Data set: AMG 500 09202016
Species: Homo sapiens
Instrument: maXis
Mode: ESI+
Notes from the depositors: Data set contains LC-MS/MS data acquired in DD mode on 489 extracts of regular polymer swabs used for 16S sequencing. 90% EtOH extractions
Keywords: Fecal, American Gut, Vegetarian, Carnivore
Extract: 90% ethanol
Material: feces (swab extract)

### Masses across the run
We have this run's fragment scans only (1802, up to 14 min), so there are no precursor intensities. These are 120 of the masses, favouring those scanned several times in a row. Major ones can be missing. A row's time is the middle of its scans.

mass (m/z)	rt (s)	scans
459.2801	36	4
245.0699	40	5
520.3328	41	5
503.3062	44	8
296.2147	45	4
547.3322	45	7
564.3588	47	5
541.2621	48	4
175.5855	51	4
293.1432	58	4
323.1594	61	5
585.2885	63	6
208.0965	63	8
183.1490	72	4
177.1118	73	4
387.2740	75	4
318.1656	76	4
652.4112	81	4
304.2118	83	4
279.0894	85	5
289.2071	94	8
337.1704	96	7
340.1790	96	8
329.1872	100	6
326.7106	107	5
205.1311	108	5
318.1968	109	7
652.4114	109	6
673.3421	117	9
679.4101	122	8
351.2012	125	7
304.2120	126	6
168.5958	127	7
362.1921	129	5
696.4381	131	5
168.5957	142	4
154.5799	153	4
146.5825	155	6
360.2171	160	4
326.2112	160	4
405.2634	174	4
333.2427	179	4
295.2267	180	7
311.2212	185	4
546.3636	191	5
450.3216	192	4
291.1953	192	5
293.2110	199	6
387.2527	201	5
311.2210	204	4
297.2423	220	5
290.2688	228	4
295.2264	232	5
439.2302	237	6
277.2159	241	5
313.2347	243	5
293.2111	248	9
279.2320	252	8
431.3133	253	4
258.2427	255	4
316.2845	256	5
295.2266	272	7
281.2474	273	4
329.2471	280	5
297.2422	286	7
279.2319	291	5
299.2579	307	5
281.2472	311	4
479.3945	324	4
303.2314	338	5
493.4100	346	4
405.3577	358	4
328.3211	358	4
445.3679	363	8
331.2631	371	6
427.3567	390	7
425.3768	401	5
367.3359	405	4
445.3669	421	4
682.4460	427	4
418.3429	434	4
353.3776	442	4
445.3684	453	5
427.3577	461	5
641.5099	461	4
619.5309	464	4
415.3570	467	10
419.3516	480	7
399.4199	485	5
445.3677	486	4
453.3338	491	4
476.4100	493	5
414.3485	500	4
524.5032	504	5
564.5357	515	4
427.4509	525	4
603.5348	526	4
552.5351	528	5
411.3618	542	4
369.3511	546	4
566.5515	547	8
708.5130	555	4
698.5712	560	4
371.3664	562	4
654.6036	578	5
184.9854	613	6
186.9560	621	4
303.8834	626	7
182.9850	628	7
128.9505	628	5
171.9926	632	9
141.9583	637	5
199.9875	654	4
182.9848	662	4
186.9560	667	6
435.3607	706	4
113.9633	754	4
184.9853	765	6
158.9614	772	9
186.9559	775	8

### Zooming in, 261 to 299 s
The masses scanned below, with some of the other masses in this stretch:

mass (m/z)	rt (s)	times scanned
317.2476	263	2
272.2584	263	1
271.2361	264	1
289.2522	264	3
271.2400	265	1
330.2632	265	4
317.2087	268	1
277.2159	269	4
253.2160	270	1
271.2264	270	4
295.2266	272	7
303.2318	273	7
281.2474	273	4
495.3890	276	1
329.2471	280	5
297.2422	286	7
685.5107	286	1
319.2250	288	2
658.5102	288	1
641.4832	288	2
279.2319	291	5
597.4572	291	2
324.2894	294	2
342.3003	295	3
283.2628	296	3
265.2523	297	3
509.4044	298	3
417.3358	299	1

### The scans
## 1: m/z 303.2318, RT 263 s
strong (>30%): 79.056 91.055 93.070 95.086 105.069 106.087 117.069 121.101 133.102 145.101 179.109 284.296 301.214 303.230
The ion is C20H31O2+.

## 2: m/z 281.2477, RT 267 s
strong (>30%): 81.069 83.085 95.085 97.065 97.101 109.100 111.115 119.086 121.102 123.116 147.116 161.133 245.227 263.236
The ion is C18H33O2+. Class: Fatty Acyls.
Peaks:
81.069 C6H9+
83.085 C6H11+
95.085 C7H11+
97.065 C6H9O+
97.101 C7H13+
109.100 C8H13+
119.086 C9H11+
123.116 C9H15+
147.116 C11H15+
263.236 C18H31O+ loss of H2O

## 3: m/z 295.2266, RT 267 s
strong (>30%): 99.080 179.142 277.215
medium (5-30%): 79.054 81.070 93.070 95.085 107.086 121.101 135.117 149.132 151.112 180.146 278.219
[M+H]+ of FA 18:3;O, C18H30O3; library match, given at the level the spectrum supports.
Peaks:
79.054 C6H7+
81.070 C6H9+
93.070 C7H9+
95.085 C7H11+
99.080 C6H11O+
107.086 C8H11+
121.101 C9H13+
135.117 C10H15+
149.132 C11H17+
151.112 C10H15O+
179.142 C12H19O+
277.215 C18H29O2+ loss of H2O

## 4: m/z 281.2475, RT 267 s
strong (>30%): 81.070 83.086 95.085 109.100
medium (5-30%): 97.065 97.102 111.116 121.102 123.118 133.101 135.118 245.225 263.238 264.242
The ion is C18H33O2+. Class: Fatty Acyls.
Peaks:
81.070 C6H9+
83.086 C6H11+
95.085 C7H11+
97.065 C6H9O+
109.100 C8H13+
111.116 C8H15+
121.102 C9H13+
133.101 C10H13+

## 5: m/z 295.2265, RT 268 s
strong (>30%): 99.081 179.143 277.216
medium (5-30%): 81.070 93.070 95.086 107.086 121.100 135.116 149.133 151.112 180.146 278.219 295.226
[M+H]+ of FA 18:3;O, C18H30O3; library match, given at the level the spectrum supports. Belongs to fatty acid.
Peaks:
81.070 C6H9+
93.070 C7H9+
95.086 C7H11+
99.081 C6H11O+
107.086 C8H11+
121.100 C9H13+
135.116 C10H15+
149.133 C11H17+
151.112 C10H15O+
179.143 C12H19O+
277.216 C18H29O2+ loss of H2O
295.226 C18H31O3+ (precursor)

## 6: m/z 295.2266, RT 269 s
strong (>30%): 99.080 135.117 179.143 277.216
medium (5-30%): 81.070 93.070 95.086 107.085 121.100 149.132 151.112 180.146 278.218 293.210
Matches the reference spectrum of FA 18:3;O: C18H30O3, ion [M+H]+. Only the carbons, unsaturation and extra oxygens of the chain are known.
Peaks:
81.070 C6H9+
93.070 C7H9+
95.086 C7H11+
99.080 C6H11O+
107.085 C8H11+
121.100 C9H13+
135.117 C10H15+
149.132 C11H17+
151.112 C10H15O+
179.143 C12H19O+
277.216 C18H29O2+ loss of H2O

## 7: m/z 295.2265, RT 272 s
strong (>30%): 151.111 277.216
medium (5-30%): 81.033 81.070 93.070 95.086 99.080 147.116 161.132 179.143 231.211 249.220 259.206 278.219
Tentatively the lipid FA 18:3;O (C18H30O3, [M+H]+).
Peaks:
81.033 C5H5O+
81.070 C6H9+
93.070 C7H9+
95.086 C7H11+
99.080 C6H11O+
147.116 C11H15+
151.111 C10H15O+
161.132 C12H17+
179.143 C12H19O+
231.211 C17H27+ loss of CH2O2 + H2O
249.220 C17H29O+ loss of CH2O2
259.206 C18H27O+ loss of 2 H2O
277.216 C18H29O2+ loss of H2O

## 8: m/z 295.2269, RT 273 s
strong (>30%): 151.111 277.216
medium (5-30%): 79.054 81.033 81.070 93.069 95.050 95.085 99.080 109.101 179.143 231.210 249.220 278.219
Tentatively the lipid FA 18:3;O (C18H30O3, [M+H]+).
Peaks:
79.054 C6H7+
81.033 C5H5O+
81.070 C6H9+
93.069 C7H9+
95.050 C6H7O+
95.085 C7H11+
99.080 C6H11O+
109.101 C8H13+
151.111 C10H15O+
179.143 C12H19O+
231.210 C17H27+ loss of CH2O2 + H2O
277.216 C18H29O2+ loss of H2O

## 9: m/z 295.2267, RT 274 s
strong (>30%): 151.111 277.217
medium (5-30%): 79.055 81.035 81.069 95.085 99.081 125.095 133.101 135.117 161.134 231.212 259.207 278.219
The ion is C18H31O3+.
Peaks:
81.069 C6H9+
95.085 C7H11+
99.081 C6H11O+
125.095 C8H13O+
133.101 C10H13+
135.117 C10H15+
151.111 C10H15O+
277.217 C18H29O2+ loss of H2O

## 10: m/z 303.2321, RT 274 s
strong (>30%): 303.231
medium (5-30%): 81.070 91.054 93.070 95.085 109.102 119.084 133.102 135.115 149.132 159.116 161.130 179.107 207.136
The ion is C20H31O2+.

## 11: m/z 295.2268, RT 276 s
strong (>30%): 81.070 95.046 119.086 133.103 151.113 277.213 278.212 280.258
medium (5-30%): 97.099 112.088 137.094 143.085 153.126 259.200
The ion is C18H31O3+. Some main peaks are unassigned, so the spectrum may be mixed.

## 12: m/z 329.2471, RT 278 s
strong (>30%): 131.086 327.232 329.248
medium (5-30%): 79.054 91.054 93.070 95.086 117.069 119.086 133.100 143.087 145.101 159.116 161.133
Tentatively the lipid FA 22:6 (C22H32O2, [M+H]+).
Peaks:
79.054 C6H7+
91.054 C7H7+
93.070 C7H9+
95.086 C7H11+
117.069 C9H9+
119.086 C9H11+
133.100 C10H13+
145.101 C11H13+
159.116 C12H15+
329.248 C22H33O2+ (precursor)

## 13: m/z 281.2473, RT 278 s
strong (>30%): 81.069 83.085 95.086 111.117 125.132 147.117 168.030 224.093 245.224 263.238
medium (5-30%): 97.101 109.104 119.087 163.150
The ion is C18H33O2+. A better scan would help confirm this.

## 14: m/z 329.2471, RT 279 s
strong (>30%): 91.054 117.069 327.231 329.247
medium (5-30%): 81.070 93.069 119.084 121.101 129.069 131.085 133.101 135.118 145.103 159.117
Probably FA 22:5;O, C22H34O3, as [M+H-H2O]+.
Peaks:
81.070 C6H9+
91.054 C7H7+
93.069 C7H9+
117.069 C9H9+
121.101 C9H13+
129.069 C10H9+
131.085 C10H11+
133.101 C10H13+
159.117 C12H15+
329.247 C22H33O2+ (precursor)

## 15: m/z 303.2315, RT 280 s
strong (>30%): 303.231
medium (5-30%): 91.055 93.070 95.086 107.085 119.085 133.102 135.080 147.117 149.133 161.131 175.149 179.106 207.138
The ion is C20H31O2+.
Peaks:
93.070 C7H9+
95.086 C7H11+
107.085 C8H11+
119.085 C9H11+
135.080 C9H11O+
147.117 C11H15+
149.133 C11H17+
179.106 C11H15O2+
207.138 C13H19O2+ loss of C7H12
303.231 C20H31O2+ (precursor)

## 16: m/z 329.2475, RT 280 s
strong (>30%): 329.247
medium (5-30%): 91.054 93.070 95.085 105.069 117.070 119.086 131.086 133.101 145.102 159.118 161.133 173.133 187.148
Probably FA 22:5;O, C22H34O3, as [M+H-H2O]+.
Peaks:
91.054 C7H7+
93.070 C7H9+
95.085 C7H11+
105.069 C8H9+
117.070 C9H9+
119.086 C9H11+
131.086 C10H11+
133.101 C10H13+
161.133 C12H17+
173.133 C13H17+
187.148 C14H19+
329.247 C22H33O2+ (precursor)

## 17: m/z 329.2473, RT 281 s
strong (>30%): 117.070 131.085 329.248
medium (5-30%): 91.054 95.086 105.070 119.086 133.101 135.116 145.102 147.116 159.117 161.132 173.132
The ion is C22H33O2+.
Peaks:
91.054 C7H7+
95.086 C7H11+
105.070 C8H9+
117.070 C9H9+
119.086 C9H11+
131.085 C10H11+
133.101 C10H13+
145.102 C11H13+
147.116 C11H15+
159.117 C12H15+
161.132 C12H17+
173.132 C13H17+
329.248 C22H33O2+ (precursor)

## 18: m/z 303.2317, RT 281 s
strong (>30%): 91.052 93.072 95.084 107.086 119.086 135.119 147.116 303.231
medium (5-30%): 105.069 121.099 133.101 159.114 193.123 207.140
The ion is C20H31O2+.

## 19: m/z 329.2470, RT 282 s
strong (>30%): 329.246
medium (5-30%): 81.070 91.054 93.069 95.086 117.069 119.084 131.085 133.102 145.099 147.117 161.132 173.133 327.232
The ion is C22H33O2+.
Peaks:
81.070 C6H9+
91.054 C7H7+
93.069 C7H9+
95.086 C7H11+
117.069 C9H9+
119.084 C9H11+
131.085 C10H11+
147.117 C11H15+
161.132 C12H17+
329.246 C22H33O2+ (precursor)

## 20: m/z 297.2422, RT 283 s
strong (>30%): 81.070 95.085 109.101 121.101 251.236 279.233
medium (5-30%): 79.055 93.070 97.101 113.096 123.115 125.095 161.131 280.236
The ion is C18H33O3+. A better scan would help confirm this.
Peaks:
79.055 C6H7+
81.070 C6H9+
93.070 C7H9+
95.085 C7H11+
97.101 C7H13+
109.101 C8H13+
113.096 C7H13O+
121.101 C9H13+
161.131 C12H17+
251.236 C17H31O+ loss of CH2O2

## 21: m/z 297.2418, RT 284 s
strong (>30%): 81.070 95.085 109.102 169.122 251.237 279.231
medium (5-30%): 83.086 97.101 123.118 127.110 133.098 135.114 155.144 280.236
The ion is C18H33O3+.
Peaks:
81.070 C6H9+
95.085 C7H11+
97.101 C7H13+
109.102 C8H13+
169.122 C10H17O2+
251.237 C17H31O+ loss of CH2O2
279.231 C18H31O2+ loss of H2O

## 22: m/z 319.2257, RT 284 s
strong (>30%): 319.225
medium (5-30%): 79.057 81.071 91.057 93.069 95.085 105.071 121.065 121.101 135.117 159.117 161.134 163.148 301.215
The ion is C20H31O3+.

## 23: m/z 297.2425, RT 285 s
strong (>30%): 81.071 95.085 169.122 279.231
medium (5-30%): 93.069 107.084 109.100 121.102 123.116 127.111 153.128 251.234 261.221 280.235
The ion is C18H33O3+.
Peaks:
81.071 C6H9+
93.069 C7H9+
95.085 C7H11+
109.100 C8H13+
123.116 C9H15+
127.111 C8H15O+
153.128 C10H17O+
169.122 C10H17O2+
261.221 C18H29O+ loss of 2 H2O
279.231 C18H31O2+ loss of H2O

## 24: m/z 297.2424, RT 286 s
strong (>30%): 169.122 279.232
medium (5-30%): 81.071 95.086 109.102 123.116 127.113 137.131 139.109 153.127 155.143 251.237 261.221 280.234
The ion is C18H33O3+.
Peaks:
81.071 C6H9+
95.086 C7H11+
109.102 C8H13+
123.116 C9H15+
137.131 C10H17+
153.127 C10H17O+
155.143 C10H19O+
169.122 C10H17O2+
251.237 C17H31O+ loss of CH2O2
261.221 C18H29O+ loss of 2 H2O
279.232 C18H31O2+ loss of H2O

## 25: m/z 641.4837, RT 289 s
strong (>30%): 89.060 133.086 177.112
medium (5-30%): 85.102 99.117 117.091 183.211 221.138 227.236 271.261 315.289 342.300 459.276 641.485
Tentatively C13-Alcohol-10-ethoxylate, CCCCCCCCCCCCCOCCOCCOCCOCCOCCOCCOCCOCCOCCOCCO or a related isomer (C33H68O11, [M+H]+).
Peaks:
85.102 C6H13+
89.060 C4H9O2+
99.117 C7H15+
117.091 C6H13O2+
133.086 C6H13O3+
177.112 C8H17O4+
183.211 C13H27+
221.138 C10H21O5+
227.236 C15H31O+
315.289 C19H39O3+
641.485 C33H69O11+ (precursor)
Structure candidates for C33H68O11 [M+H]+, most likely first:
C13-Alcohol-10-ethoxylate, CCCCCCCCCCCCCOCCOCCOCCOCCOCCOCCOCCOCCOCCOCCO, p=0.34
CC(C)CCCCCCCCCCOCCOCCOCCOCCOCCOCCOCCOCCOCCOCCO, p=0.03
other, p=0.63

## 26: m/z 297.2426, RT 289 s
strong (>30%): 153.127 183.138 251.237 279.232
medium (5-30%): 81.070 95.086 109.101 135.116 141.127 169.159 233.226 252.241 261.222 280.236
The ion is C18H33O3+.
Peaks:
81.070 C6H9+
95.086 C7H11+
109.101 C8H13+
135.116 C10H15+
141.127 C9H17O+
153.127 C10H17O+
169.159 C11H21O+
183.138 C11H19O2+
233.226 C17H29+ loss of CH2O2 + H2O
251.237 C17H31O+ loss of CH2O2
261.222 C18H29O+ loss of 2 H2O
279.232 C18H31O2+ loss of H2O

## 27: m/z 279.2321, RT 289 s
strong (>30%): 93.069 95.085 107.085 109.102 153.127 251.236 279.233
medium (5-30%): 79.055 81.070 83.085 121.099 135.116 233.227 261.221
The ion is C18H31O2+. Class: Fatty Acyls. Possibly formed in the source.
Peaks:
79.055 C6H7+
81.070 C6H9+
83.085 C6H11+
93.069 C7H9+
95.085 C7H11+
107.085 C8H11+
135.116 C10H15+
153.127 C10H17O+
233.227 C17H29+ loss of CH2O2
251.236 C17H31O+ loss of CO
261.221 C18H29O+ loss of H2O
279.233 C18H31O2+ (precursor)

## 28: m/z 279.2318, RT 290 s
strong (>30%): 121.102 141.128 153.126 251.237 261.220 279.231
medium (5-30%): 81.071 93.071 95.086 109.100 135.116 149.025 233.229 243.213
The ion is C18H31O2+. Possibly formed in the source.
Peaks:
81.071 C6H9+
95.086 C7H11+
109.100 C8H13+
121.102 C9H13+
135.116 C10H15+
141.128 C9H17O+
153.126 C10H17O+
251.237 C17H31O+ loss of CO
261.220 C18H29O+ loss of H2O
279.231 C18H31O2+ (precursor)

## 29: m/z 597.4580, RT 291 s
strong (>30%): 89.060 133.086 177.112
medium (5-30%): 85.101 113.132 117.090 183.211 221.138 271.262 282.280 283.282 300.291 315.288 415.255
C31H65O10+; most likely C31H64O10 as [M+H]+. No structure assigned. Class: Organooxygen compounds.
Peaks:
85.101 C6H13+
89.060 C4H9O2+
113.132 C8H17+
117.090 C6H13O2+
133.086 C6H13O3+
177.112 C8H17O4+
183.211 C13H27+
221.138 C10H21O5+
271.262 C17H35O2+
315.288 C19H39O3+
Structure candidates for C31H64O10 [M+H]+, most likely first:
CCCCCCCCCCCCCOCCOCCOCCOCCOCCOCCOCCOCCOCCO, p=0.35
CCCCCCCCCCC(C)COCCOCCOCCOCCOCCOCCOCCOCCOCCO, p=0.04
CC(C)CCCCCCCCCCOCCOCCOCCOCCOCCOCCOCCOCCOCCO, p=0.04
CCCCCCCC(CCCCC)OCCOCCOCCOCCOCCOCCOCCOCCOCCO, p=0.03
other, p=0.54

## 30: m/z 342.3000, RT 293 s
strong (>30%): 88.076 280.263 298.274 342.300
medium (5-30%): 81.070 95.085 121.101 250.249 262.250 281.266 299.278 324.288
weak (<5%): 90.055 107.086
The ion is C20H40NO3+.
Peaks:
81.070 C6H9+
88.076 C4H10NO+
90.055 C3H8NO2+
95.085 C7H11+
107.086 C8H11+
121.101 C9H13+
280.263 C18H34NO+ loss of C2H6O2
298.274 C18H36NO2+ loss of C2H4O
324.288 C20H38NO2+ loss of H2O
342.300 C20H40NO3+ (precursor)

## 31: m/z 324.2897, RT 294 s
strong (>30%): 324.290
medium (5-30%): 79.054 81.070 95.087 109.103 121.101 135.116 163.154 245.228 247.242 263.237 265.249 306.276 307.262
The ion is C20H38NO2+.

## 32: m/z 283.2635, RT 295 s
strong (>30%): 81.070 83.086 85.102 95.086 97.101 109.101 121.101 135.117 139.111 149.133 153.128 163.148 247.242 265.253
The ion is C18H35O2+.
Peaks:
81.070 C6H9+
83.086 C6H11+
85.102 C6H13+
95.086 C7H11+
97.101 C7H13+
109.101 C8H13+
121.101 C9H13+
135.117 C10H15+
139.111 C9H15O+
149.133 C11H17+
153.128 C10H17O+
247.242 C18H31+ loss of 2 H2O
265.253 C18H33O+ loss of H2O

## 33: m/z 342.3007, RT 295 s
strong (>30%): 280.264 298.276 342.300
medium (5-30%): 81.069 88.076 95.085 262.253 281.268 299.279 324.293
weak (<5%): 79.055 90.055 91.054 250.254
C20H40NO3+; most likely C20H39NO3 as [M+H]+. No structure assigned.

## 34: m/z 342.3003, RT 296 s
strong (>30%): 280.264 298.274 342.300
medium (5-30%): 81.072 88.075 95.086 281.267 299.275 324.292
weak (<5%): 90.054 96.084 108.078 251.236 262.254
C20H40NO3+; most likely C20H39NO3 as [M+H]+. No structure assigned.
Peaks:
88.075 C4H10NO+
90.054 C3H8NO2+
95.086 C7H11+
280.264 C18H34NO+ loss of C2H6O2
298.274 C18H36NO2+ loss of C2H4O
342.300 C20H40NO3+ (precursor)
Structure candidates for C20H39NO3 [M+H]+, most likely first:
4-(2-aminoethyl)-2-(1-hydroxyethyl)hexadec-9-enoic acid, CCCCCCC=CCCCCC(CCN)CC(C(=O)O)C(C)O, p=0.07
CCCCCCC=CCCCC(CCC(C(=O)O)C(C)O)CNC, p=0.05
other, p=0.88

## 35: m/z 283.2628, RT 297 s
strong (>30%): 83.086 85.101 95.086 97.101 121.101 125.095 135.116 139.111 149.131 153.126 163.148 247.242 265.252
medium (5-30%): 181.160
The ion is C18H35O2+.
Peaks:
83.086 C6H11+
85.101 C6H13+
95.086 C7H11+
97.101 C7H13+
121.101 C9H13+
125.095 C8H13O+
135.116 C10H15+
139.111 C9H15O+
153.126 C10H17O+
247.242 C18H31+ loss of 2 H2O
265.252 C18H33O+ loss of H2O

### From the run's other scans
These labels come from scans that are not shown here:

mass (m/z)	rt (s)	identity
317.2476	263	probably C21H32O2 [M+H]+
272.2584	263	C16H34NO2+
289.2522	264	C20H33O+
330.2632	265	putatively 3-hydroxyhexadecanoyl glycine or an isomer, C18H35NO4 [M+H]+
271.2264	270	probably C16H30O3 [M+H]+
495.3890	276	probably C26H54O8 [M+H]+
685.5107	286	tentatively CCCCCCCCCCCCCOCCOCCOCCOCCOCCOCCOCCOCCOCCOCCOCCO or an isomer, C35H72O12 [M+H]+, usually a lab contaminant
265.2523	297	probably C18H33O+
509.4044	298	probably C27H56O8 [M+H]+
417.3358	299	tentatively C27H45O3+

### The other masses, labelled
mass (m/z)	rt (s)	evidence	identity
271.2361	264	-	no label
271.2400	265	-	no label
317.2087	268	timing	probably [M+Na]+ of the molecule that gives 295.2266 (putatively FA 18:3;O)
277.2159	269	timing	probably [M+H-H2O]+ of the molecule that gives 295.2266 (putatively FA 18:3;O)
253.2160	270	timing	probably [M+H-H2O]+ of the molecule that gives 271.2264 (C16H30O3)
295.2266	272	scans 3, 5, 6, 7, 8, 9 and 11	putatively FA 18:3;O, C18H30O3 [M+H]+
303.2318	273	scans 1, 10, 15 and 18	probably C20H31O2+
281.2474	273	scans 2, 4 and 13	C18H33O2+
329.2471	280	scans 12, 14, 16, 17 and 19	likely FA 22:5;O, C22H34O3 [M+H-H2O]+
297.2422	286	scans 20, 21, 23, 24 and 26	probably C18H33O3+
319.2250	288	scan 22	probably C20H31O3+
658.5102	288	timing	probably [M+NH4]+ of the molecule that gives 641.4832 (tentatively C13-Alcohol-10-ethoxylate or an isomer), usually a lab contaminant
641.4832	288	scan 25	tentatively C13-Alcohol-10-ethoxylate or an isomer, C33H68O11 [M+H]+, usually a lab contaminant
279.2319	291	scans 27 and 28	C18H31O2+
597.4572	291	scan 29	probably C31H64O10 [M+H]+
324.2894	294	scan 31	probably C20H38NO2+
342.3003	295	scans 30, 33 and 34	probably C20H39NO3 [M+H]+
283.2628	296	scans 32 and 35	C18H35O2+

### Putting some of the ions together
- At 270 s, 2 masses probably come from one molecule, C16H30O3: 271.2264 [M+H]+ and 253.2160 [M+H-H2O]+.
- At 272 s, 3 masses probably come from one molecule, putatively FA 18:3;O (C18H30O3): 295.2266 [M+H]+, 317.2087 [M+Na]+ and 277.2159 [M+H-H2O]+.
- At 288 s, 2 masses probably come from one molecule, tentatively C13-Alcohol-10-ethoxylate or an isomer (C33H68O11), usually a lab contaminant: 641.4832 [M+H]+ and 658.5102 [M+NH4]+.